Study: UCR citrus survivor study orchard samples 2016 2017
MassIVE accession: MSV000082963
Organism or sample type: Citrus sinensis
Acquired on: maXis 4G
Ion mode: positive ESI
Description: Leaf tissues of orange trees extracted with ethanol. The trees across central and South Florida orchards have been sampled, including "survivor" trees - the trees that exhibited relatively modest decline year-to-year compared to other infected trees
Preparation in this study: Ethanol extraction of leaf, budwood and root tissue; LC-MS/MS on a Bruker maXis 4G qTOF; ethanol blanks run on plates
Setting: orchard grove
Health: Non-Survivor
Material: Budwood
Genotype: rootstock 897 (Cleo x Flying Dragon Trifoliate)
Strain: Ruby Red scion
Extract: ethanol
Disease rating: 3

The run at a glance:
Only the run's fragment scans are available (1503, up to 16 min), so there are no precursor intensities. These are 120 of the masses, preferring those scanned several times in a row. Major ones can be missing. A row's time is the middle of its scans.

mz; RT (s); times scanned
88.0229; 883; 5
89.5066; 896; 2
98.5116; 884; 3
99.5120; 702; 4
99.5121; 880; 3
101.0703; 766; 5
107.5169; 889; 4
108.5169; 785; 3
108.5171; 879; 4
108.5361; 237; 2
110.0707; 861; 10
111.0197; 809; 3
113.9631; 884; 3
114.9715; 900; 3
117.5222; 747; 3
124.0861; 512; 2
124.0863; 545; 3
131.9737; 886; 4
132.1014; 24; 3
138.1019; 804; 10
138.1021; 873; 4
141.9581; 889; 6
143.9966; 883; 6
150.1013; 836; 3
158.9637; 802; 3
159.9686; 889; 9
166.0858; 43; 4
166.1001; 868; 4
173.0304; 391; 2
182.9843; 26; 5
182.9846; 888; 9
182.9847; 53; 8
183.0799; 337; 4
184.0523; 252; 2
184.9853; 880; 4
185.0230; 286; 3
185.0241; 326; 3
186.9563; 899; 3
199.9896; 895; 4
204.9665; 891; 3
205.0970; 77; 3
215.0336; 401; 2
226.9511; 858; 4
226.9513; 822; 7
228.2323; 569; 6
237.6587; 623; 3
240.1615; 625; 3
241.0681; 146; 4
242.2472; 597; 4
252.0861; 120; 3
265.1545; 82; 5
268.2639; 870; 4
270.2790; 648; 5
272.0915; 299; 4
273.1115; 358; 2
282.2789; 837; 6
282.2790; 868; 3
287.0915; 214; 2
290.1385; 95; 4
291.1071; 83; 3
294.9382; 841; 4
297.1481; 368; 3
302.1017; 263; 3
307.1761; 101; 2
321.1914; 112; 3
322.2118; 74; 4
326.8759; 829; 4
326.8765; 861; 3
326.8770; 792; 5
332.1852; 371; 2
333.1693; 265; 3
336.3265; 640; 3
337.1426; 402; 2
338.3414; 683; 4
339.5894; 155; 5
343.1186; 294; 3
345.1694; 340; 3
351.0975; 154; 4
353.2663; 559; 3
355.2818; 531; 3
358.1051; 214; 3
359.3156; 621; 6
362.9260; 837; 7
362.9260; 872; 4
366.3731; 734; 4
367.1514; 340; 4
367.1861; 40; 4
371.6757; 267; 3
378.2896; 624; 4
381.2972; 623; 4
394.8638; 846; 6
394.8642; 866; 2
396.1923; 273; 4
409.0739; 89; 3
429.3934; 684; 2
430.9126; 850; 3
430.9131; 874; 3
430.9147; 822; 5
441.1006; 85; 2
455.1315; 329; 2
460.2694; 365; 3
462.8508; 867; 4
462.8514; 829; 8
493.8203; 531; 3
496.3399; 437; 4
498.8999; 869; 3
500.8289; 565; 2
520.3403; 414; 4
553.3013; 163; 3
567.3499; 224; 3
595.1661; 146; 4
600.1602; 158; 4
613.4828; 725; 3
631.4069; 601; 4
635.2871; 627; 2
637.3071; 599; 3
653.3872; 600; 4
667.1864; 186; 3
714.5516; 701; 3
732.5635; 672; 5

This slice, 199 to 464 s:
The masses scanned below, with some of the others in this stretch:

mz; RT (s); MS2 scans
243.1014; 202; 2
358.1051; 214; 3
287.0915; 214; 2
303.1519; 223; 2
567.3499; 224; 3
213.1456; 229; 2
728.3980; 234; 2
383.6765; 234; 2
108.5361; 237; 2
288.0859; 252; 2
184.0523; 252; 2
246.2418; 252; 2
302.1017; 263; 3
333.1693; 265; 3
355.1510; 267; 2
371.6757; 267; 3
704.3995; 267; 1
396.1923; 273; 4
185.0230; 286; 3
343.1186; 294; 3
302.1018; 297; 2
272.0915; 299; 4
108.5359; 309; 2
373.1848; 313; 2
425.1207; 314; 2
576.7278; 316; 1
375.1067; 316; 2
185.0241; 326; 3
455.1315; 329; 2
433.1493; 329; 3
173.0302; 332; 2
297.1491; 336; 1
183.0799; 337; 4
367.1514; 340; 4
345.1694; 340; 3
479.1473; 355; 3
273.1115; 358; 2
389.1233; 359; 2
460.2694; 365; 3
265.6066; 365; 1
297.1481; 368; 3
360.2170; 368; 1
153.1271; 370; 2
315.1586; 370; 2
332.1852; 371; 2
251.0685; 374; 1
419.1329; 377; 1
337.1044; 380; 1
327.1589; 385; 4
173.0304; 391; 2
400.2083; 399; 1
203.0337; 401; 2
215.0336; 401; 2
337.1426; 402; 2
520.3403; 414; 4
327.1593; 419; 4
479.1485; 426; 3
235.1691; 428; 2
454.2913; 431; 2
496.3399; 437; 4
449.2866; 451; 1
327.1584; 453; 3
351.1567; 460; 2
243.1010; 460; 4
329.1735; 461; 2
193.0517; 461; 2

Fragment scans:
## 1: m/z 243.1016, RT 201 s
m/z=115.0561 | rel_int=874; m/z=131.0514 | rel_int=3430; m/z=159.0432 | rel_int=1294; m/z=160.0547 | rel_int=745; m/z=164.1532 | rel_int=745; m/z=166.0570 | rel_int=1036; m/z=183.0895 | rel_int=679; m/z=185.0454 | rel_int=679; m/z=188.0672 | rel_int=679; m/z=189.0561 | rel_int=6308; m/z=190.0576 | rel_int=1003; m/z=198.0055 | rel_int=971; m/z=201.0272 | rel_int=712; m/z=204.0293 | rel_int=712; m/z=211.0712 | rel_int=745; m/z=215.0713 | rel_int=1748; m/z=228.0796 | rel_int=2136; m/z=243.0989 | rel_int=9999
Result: Neutral losses: C2H4 to 215.0713. Peaks explained: 215.0713 C13H11O3+, 159.0432 C10H7O2+. Likely formula C15H14O3 ([M+H]+, ion C15H15O3+).

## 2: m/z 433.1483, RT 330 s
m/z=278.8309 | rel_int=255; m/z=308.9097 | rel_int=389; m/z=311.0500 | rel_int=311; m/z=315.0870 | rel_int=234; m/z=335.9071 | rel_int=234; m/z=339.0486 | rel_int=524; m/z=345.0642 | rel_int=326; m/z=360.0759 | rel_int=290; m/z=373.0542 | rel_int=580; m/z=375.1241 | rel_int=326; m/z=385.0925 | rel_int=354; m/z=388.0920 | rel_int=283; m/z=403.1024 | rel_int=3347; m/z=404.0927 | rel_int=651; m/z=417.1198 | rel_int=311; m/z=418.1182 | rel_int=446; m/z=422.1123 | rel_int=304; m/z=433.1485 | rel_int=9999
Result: Assigned ions: 403.1024 C20H19O9+, 385.0925 C20H17O8+. Likely formula C22H24O9 ([M+H]+, ion C22H25O9+). Likely class: Flavonoids.
Ranked candidates for C22H24O9 [M+H]+:
  Agecorynin C, COc1cc(OC)c(-c2cc(=O)c3c(OC)c(OC)c(OC)c(OC)c3o2)cc1OC (8%)
  COc1cc(-c2oc3c(OC)c(OC)cc(OC)c3c(=O)c2OC)cc(OC)c1OC (4%)
  other (88%)

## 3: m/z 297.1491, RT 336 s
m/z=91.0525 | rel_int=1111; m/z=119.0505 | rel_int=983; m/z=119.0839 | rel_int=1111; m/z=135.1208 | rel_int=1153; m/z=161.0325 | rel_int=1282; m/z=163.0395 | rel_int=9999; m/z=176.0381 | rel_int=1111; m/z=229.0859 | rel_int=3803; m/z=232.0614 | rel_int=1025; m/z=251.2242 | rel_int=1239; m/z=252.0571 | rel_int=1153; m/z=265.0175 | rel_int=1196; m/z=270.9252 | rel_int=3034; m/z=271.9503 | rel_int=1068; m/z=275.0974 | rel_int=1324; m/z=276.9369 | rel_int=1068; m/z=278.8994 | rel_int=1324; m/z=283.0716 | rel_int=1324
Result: Neutral losses: C5H8 to 229.0859. Assigned product ions: 229.0859 C14H13O3+, 163.0395 C9H7O3+. Likely formula C19H20O3 ([M+H]+, ion C19H21O3+). Much of the strong signal is not assigned to this ion.

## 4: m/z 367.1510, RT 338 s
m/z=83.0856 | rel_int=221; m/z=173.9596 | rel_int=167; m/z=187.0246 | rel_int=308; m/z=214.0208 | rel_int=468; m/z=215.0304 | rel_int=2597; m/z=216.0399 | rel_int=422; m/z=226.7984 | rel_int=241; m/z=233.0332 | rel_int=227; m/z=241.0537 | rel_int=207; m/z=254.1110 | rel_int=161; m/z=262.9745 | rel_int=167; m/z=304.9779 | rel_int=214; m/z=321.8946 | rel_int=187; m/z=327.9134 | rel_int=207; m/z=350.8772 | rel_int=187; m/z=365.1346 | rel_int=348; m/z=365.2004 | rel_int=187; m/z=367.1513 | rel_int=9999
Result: Likely formula C20H24O5 ([M+Na]+, ion C20H24NaO5+).

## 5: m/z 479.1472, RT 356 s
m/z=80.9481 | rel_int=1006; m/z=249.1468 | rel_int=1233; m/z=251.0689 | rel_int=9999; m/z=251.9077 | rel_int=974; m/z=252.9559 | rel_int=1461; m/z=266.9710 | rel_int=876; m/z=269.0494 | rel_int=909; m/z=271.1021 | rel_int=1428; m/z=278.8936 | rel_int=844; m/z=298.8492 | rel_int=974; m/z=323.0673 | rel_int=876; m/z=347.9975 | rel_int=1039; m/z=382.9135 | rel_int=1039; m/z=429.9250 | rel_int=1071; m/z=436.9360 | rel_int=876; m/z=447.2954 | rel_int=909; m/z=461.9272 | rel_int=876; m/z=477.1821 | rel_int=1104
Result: Composition C28H24NaO6+; not identified further. A better scan would help confirm this.

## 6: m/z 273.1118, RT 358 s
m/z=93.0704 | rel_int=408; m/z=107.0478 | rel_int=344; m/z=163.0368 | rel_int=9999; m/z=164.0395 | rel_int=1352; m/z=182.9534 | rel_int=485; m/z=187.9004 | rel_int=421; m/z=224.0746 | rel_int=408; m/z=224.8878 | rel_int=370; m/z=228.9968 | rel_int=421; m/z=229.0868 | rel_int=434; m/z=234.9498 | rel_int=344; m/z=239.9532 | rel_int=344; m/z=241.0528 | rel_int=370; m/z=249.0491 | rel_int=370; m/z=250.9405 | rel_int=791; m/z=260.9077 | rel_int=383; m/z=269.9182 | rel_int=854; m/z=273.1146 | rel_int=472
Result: Composition C16H17O4+; not identified further. A better scan would help confirm this. Much of the strong signal is not assigned to this ion.

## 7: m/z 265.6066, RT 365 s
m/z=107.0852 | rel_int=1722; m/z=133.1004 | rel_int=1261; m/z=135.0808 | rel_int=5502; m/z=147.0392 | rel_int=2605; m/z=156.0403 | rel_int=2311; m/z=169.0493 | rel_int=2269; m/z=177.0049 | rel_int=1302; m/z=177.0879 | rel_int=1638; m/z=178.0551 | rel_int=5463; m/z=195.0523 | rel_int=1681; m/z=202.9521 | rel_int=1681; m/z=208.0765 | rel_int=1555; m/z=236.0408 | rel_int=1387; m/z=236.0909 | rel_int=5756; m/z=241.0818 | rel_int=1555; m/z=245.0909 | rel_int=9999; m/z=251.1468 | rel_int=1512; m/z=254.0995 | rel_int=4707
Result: Not annotated.

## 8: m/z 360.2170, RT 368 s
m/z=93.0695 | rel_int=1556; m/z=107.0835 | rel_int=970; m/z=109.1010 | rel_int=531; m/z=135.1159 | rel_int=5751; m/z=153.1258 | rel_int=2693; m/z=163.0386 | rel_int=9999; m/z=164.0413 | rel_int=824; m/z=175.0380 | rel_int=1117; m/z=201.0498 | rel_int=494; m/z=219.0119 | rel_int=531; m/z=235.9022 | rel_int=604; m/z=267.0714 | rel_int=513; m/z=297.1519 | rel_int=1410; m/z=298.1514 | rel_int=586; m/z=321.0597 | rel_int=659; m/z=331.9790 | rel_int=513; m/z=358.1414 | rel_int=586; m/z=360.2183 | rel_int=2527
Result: Tentative composition C21H30NO4+. A better scan would help confirm this.

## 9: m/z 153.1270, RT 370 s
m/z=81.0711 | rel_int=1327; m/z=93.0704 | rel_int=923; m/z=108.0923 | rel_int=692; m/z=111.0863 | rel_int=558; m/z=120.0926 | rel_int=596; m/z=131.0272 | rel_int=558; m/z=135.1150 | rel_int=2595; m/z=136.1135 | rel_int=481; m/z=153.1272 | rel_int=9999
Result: Peaks explained: 93.0704 C7H9+, 81.0711 C6H9+. Likely formula C10H16O ([M+H]+, ion C10H17O+).

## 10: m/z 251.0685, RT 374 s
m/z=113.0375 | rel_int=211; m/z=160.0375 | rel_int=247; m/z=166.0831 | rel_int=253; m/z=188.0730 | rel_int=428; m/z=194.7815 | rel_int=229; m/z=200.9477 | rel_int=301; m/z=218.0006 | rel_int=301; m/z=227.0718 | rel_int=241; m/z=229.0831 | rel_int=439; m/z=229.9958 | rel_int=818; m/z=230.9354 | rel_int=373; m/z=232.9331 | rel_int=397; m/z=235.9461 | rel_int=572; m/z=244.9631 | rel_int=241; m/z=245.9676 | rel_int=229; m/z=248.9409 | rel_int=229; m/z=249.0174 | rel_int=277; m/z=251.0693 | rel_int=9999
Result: Composition C14H12NaO3+; not identified further. Another ion of the same compound would help confirm this.

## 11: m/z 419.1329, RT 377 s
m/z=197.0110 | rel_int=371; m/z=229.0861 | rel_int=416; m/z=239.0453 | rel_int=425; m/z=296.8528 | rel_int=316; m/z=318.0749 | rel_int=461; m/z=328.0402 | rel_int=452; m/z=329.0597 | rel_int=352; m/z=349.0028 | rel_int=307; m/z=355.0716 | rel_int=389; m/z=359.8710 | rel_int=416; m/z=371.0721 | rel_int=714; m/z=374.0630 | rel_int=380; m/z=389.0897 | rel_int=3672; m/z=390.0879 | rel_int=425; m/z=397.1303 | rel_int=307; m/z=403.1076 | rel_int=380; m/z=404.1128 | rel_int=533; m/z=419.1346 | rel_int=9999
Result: Likely formula C21H22O9 ([M+H]+, ion C21H23O9+).

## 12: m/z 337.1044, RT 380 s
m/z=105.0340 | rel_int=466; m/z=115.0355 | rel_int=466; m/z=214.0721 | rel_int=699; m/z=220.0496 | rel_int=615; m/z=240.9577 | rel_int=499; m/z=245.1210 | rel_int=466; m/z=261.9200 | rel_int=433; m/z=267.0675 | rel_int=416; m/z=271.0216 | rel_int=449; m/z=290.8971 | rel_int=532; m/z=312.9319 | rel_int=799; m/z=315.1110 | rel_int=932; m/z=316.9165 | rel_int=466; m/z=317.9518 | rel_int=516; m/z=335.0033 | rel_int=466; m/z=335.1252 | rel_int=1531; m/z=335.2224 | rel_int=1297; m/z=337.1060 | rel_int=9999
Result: Tentative composition C18H18NaO5+. Another ion of the same compound would help confirm this.

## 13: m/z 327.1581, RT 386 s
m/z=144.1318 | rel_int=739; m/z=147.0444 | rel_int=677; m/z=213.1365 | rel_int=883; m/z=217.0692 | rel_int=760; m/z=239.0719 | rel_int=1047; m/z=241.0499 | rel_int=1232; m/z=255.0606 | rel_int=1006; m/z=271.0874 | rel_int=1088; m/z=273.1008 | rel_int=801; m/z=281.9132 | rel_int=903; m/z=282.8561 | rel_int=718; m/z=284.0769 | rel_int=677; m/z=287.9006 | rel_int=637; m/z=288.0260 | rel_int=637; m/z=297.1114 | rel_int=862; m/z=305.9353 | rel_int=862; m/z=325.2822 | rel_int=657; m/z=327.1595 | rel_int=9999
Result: Peaks explained: 241.0499 C14H9O4+, 239.0719 C15H11O3+. Tentative composition C20H23O4+.

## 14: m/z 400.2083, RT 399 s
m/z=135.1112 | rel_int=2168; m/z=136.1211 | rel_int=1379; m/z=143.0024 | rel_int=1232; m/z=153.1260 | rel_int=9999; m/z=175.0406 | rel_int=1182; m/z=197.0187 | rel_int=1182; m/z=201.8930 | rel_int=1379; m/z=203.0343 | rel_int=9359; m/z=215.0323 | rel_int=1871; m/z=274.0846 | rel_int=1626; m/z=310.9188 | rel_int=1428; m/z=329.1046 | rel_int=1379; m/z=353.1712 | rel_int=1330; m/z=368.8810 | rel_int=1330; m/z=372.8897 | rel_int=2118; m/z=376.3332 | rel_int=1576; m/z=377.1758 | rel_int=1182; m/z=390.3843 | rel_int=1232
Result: Tentative composition C23H30NO5+. A better scan would help confirm this.

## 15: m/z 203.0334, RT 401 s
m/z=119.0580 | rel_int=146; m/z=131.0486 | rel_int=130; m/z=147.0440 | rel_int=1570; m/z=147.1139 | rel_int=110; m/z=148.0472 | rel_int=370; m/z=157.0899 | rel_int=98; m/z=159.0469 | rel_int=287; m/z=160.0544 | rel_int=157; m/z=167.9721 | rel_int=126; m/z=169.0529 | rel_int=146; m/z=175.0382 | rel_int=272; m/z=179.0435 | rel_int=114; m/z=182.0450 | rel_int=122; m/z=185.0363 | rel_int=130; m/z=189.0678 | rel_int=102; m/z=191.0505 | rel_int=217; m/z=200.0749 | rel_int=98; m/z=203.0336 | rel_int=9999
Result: Neutral losses: CO to 175.0382. Assigned ions: 175.0382 C10H7O3+, 147.0440 C9H7O2+. Likely formula C11H6O4 ([M+H]+, ion C11H7O4+). Likely class: Coumarins and derivatives.
Ranked candidates for C11H6O4 [M+H]+:
  Bergaptol, O=c1ccc2c(O)c3ccoc3cc2o1 (43%)
  Xanthotoxol, O=c1ccc2cc3ccoc3c(O)c2o1 (13%)
  Heratomol, O=c1ccc2cc(O)c3occc3c2o1 (5%)
  Isobergaptol, O=c1ccc2c(O)cc3occc3c2o1 (4%)
  other (35%)

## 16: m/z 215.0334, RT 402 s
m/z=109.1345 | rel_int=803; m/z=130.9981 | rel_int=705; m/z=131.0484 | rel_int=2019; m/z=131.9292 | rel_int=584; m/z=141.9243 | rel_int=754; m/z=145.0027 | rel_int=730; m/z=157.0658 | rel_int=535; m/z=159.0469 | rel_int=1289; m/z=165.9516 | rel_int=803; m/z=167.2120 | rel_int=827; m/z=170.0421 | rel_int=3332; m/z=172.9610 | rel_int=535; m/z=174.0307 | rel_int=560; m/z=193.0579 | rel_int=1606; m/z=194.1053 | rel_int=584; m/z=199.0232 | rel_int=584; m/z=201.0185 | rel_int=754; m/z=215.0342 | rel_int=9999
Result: Tentative composition C12H7O4+.

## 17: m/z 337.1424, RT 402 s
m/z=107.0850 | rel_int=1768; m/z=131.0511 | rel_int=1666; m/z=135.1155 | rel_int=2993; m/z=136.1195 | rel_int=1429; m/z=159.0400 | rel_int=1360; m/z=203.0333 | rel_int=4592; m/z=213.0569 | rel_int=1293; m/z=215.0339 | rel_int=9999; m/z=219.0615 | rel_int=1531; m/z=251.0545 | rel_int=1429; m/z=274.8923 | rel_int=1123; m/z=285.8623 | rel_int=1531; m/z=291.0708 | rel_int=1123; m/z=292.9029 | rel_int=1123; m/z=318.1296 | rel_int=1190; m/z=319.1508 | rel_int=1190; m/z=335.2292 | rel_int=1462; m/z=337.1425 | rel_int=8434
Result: Tentative composition C21H21O4+.

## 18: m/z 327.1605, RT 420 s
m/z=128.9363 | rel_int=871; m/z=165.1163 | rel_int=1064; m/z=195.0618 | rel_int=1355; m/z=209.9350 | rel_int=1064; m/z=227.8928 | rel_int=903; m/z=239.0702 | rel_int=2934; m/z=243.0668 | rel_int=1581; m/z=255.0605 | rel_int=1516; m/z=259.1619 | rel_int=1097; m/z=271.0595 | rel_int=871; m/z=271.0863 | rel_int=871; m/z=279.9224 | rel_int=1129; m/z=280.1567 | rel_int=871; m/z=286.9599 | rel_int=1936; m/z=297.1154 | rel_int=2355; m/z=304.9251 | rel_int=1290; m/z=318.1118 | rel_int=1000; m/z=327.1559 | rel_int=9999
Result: Tentative composition C20H23O4+. A better scan would help confirm this.

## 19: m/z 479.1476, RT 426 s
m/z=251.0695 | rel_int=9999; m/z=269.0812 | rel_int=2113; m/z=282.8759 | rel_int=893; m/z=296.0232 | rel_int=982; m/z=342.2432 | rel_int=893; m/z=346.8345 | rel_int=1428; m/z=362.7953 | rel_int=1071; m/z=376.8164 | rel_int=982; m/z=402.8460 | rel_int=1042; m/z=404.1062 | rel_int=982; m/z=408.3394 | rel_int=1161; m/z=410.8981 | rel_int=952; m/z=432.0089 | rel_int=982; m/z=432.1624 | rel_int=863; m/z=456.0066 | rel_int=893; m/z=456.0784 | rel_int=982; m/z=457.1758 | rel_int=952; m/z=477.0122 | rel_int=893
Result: Composition C28H24NaO6+; not identified further. A better scan would help confirm this.

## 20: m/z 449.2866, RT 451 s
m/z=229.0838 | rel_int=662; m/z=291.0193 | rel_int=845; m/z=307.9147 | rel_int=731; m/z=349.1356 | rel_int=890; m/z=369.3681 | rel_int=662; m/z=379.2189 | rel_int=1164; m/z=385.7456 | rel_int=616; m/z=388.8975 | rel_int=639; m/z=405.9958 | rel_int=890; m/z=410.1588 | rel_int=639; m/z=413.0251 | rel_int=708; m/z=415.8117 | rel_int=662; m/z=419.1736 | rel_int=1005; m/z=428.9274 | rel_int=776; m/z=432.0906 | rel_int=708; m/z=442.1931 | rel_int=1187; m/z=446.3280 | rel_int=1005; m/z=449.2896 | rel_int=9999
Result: Composition C24H42NaO6+; not identified further. Another ion of the same compound would help confirm this.

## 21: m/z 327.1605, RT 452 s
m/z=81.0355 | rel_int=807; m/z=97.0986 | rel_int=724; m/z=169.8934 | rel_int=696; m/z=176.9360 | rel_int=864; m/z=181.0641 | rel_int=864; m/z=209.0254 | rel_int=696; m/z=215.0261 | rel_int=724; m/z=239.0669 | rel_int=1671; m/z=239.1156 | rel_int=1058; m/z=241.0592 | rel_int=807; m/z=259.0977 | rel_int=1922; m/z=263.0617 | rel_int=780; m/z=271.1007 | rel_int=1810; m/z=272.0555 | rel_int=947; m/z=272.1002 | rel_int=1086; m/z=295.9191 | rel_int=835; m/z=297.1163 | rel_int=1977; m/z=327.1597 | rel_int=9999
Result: Neutral losses: C5H8 to 259.0977. Composition C20H23O4+; not identified further. A better scan would help confirm this.

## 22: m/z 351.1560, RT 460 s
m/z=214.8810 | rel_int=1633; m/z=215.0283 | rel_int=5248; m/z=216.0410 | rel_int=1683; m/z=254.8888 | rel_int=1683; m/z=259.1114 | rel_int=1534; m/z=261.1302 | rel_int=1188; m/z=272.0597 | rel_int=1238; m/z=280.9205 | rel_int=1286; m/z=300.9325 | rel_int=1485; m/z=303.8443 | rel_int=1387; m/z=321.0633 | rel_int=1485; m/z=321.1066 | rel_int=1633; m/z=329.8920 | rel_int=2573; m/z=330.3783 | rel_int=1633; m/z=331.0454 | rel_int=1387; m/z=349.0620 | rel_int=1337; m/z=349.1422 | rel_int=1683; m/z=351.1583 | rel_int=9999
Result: Composition C20H24NaO4+; not identified further. A better scan would help confirm this. Much of the strong signal is not assigned to this ion.

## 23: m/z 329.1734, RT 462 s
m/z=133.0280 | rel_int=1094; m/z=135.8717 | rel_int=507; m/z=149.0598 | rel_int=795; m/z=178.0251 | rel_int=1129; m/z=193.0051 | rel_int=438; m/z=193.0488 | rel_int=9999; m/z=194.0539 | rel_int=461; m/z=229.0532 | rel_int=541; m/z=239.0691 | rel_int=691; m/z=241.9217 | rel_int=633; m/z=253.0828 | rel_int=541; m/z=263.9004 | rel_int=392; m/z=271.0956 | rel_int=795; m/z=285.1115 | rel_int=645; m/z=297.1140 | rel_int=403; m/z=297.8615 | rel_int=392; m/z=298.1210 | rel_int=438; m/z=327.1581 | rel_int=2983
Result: Likely formula C20H24O4 ([M+H]+, ion C20H25O4+). Likely class: Coumarins and derivatives.
Ranked candidates for C20H24O4 [M+H]+:
  COc1cc2oc(=O)ccc2cc1OCC=C(C)CCC=C(C)C (12%)
  COc1cc2ccc(=O)oc2cc1OCC=C(C)CCC=C(C)C (10%)
  COc1ccc2cc(OCC=C(C)CCC=C(C)C)c(=O)oc2c1 (7%)
  COc1c(OCC=C(C)CCC=C(C)C)ccc2ccc(=O)oc12 (4%)
  other (67%)

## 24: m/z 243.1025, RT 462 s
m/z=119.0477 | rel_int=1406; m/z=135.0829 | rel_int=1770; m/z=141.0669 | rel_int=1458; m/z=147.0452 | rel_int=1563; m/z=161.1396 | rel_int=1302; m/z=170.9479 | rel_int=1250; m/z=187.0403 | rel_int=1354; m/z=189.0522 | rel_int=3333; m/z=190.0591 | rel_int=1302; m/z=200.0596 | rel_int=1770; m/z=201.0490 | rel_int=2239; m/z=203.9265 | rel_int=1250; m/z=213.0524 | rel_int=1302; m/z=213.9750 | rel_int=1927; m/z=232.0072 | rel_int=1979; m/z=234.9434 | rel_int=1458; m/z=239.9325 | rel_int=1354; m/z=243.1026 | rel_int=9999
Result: Neutral losses: C4H8 to 187.0403. Composition C15H15O3+; not identified further. A better scan would help confirm this.

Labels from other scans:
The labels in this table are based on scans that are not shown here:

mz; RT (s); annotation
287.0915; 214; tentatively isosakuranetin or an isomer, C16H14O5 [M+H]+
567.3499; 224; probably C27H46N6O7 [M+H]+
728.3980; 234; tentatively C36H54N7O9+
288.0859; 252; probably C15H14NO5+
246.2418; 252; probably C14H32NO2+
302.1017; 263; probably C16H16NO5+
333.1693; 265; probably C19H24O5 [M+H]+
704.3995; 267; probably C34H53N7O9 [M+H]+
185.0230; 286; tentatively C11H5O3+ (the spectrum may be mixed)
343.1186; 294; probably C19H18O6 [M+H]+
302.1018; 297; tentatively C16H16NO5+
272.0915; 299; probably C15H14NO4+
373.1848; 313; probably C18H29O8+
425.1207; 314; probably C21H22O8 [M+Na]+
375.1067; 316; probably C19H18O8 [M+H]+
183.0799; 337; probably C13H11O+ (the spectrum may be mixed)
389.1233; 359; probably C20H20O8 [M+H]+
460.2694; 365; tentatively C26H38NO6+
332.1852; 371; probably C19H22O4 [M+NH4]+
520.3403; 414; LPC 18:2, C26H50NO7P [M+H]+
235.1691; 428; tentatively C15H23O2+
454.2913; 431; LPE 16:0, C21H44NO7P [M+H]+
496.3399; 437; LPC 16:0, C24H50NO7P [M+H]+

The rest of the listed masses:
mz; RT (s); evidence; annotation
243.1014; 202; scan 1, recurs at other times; probably C15H14O3 [M+H]+ (perhaps background, or a peak's tail)
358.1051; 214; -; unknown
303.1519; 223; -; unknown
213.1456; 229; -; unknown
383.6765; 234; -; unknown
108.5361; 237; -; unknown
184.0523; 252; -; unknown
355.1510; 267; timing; probably [M+Na]+ of the molecule that gives 333.1693 (C19H24O5)
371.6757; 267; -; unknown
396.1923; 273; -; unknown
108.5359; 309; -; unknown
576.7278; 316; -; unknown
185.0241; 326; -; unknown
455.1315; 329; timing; probably [M+Na]+ of the molecule that gives 433.1493 (C22H24O9)
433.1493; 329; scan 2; probably C22H24O9 [M+H]+
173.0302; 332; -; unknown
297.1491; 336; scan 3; probably C19H20O3 [M+H]+ (the spectrum may be mixed)
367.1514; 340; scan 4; probably C20H24O5 [M+Na]+
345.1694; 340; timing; probably [M+H]+ of the molecule that gives 367.1514 (C20H24O5)
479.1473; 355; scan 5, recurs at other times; probably C28H24NaO6+ (perhaps background, or a peak's tail)
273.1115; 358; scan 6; probably C16H17O4+ (the spectrum may be mixed)
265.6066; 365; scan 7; unknown
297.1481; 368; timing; probably [M+H-H2O]+ of the molecule that gives 332.1852 (C19H22O4)
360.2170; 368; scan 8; tentatively C21H30NO4+
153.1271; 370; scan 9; probably C10H16O [M+H]+
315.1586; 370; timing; probably [M+H]+ of the molecule that gives 332.1852 (C19H22O4)
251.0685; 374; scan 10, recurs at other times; probably C14H12NaO3+ (perhaps background, or a peak's tail)
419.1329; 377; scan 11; probably C21H22O9 [M+H]+
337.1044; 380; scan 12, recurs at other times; tentatively C18H18NaO5+ (perhaps background, or a peak's tail)
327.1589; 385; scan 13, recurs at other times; tentatively C20H23O4+ (perhaps background, or a peak's tail)
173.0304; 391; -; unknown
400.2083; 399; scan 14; tentatively C23H30NO5+
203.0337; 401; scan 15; probably C11H6O4 [M+H]+
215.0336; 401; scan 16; tentatively C12H7O4+
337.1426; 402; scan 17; tentatively C21H21O4+
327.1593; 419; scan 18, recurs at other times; tentatively C20H23O4+ (perhaps background, or a peak's tail)
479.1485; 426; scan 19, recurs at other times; probably C28H24NaO6+ (perhaps background, or a peak's tail)
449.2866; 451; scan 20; probably C24H42NaO6+
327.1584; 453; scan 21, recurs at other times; probably C20H23O4+ (perhaps background, or a peak's tail)
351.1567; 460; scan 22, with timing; probably [M+Na]+ of the molecule that gives 329.1735 (C20H24O4)
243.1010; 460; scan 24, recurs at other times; probably C15H15O3+ (perhaps background, or a peak's tail)
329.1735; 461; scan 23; probably C20H24O4 [M+H]+
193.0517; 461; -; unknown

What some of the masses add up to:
- At 265 s, 2 masses probably come from one molecule, C19H24O5: 333.1693 [M+H]+ and 355.1510 [M+Na]+.
- At 329 s, 2 masses probably come from one molecule, C22H24O9: 433.1493 [M+H]+ and 455.1315 [M+Na]+.
- At 340 s, 2 masses probably come from one molecule, C20H24O5: 367.1514 [M+Na]+ and 345.1694 [M+H]+.
- At 371 s, 3 masses probably come from one molecule, C19H22O4: 332.1852 [M+NH4]+, 315.1586 [M+H]+ and 297.1481 [M+H-H2O]+.
- At 461 s, 2 masses probably come from one molecule, C20H24O4: 329.1735 [M+H]+ and 351.1567 [M+Na]+.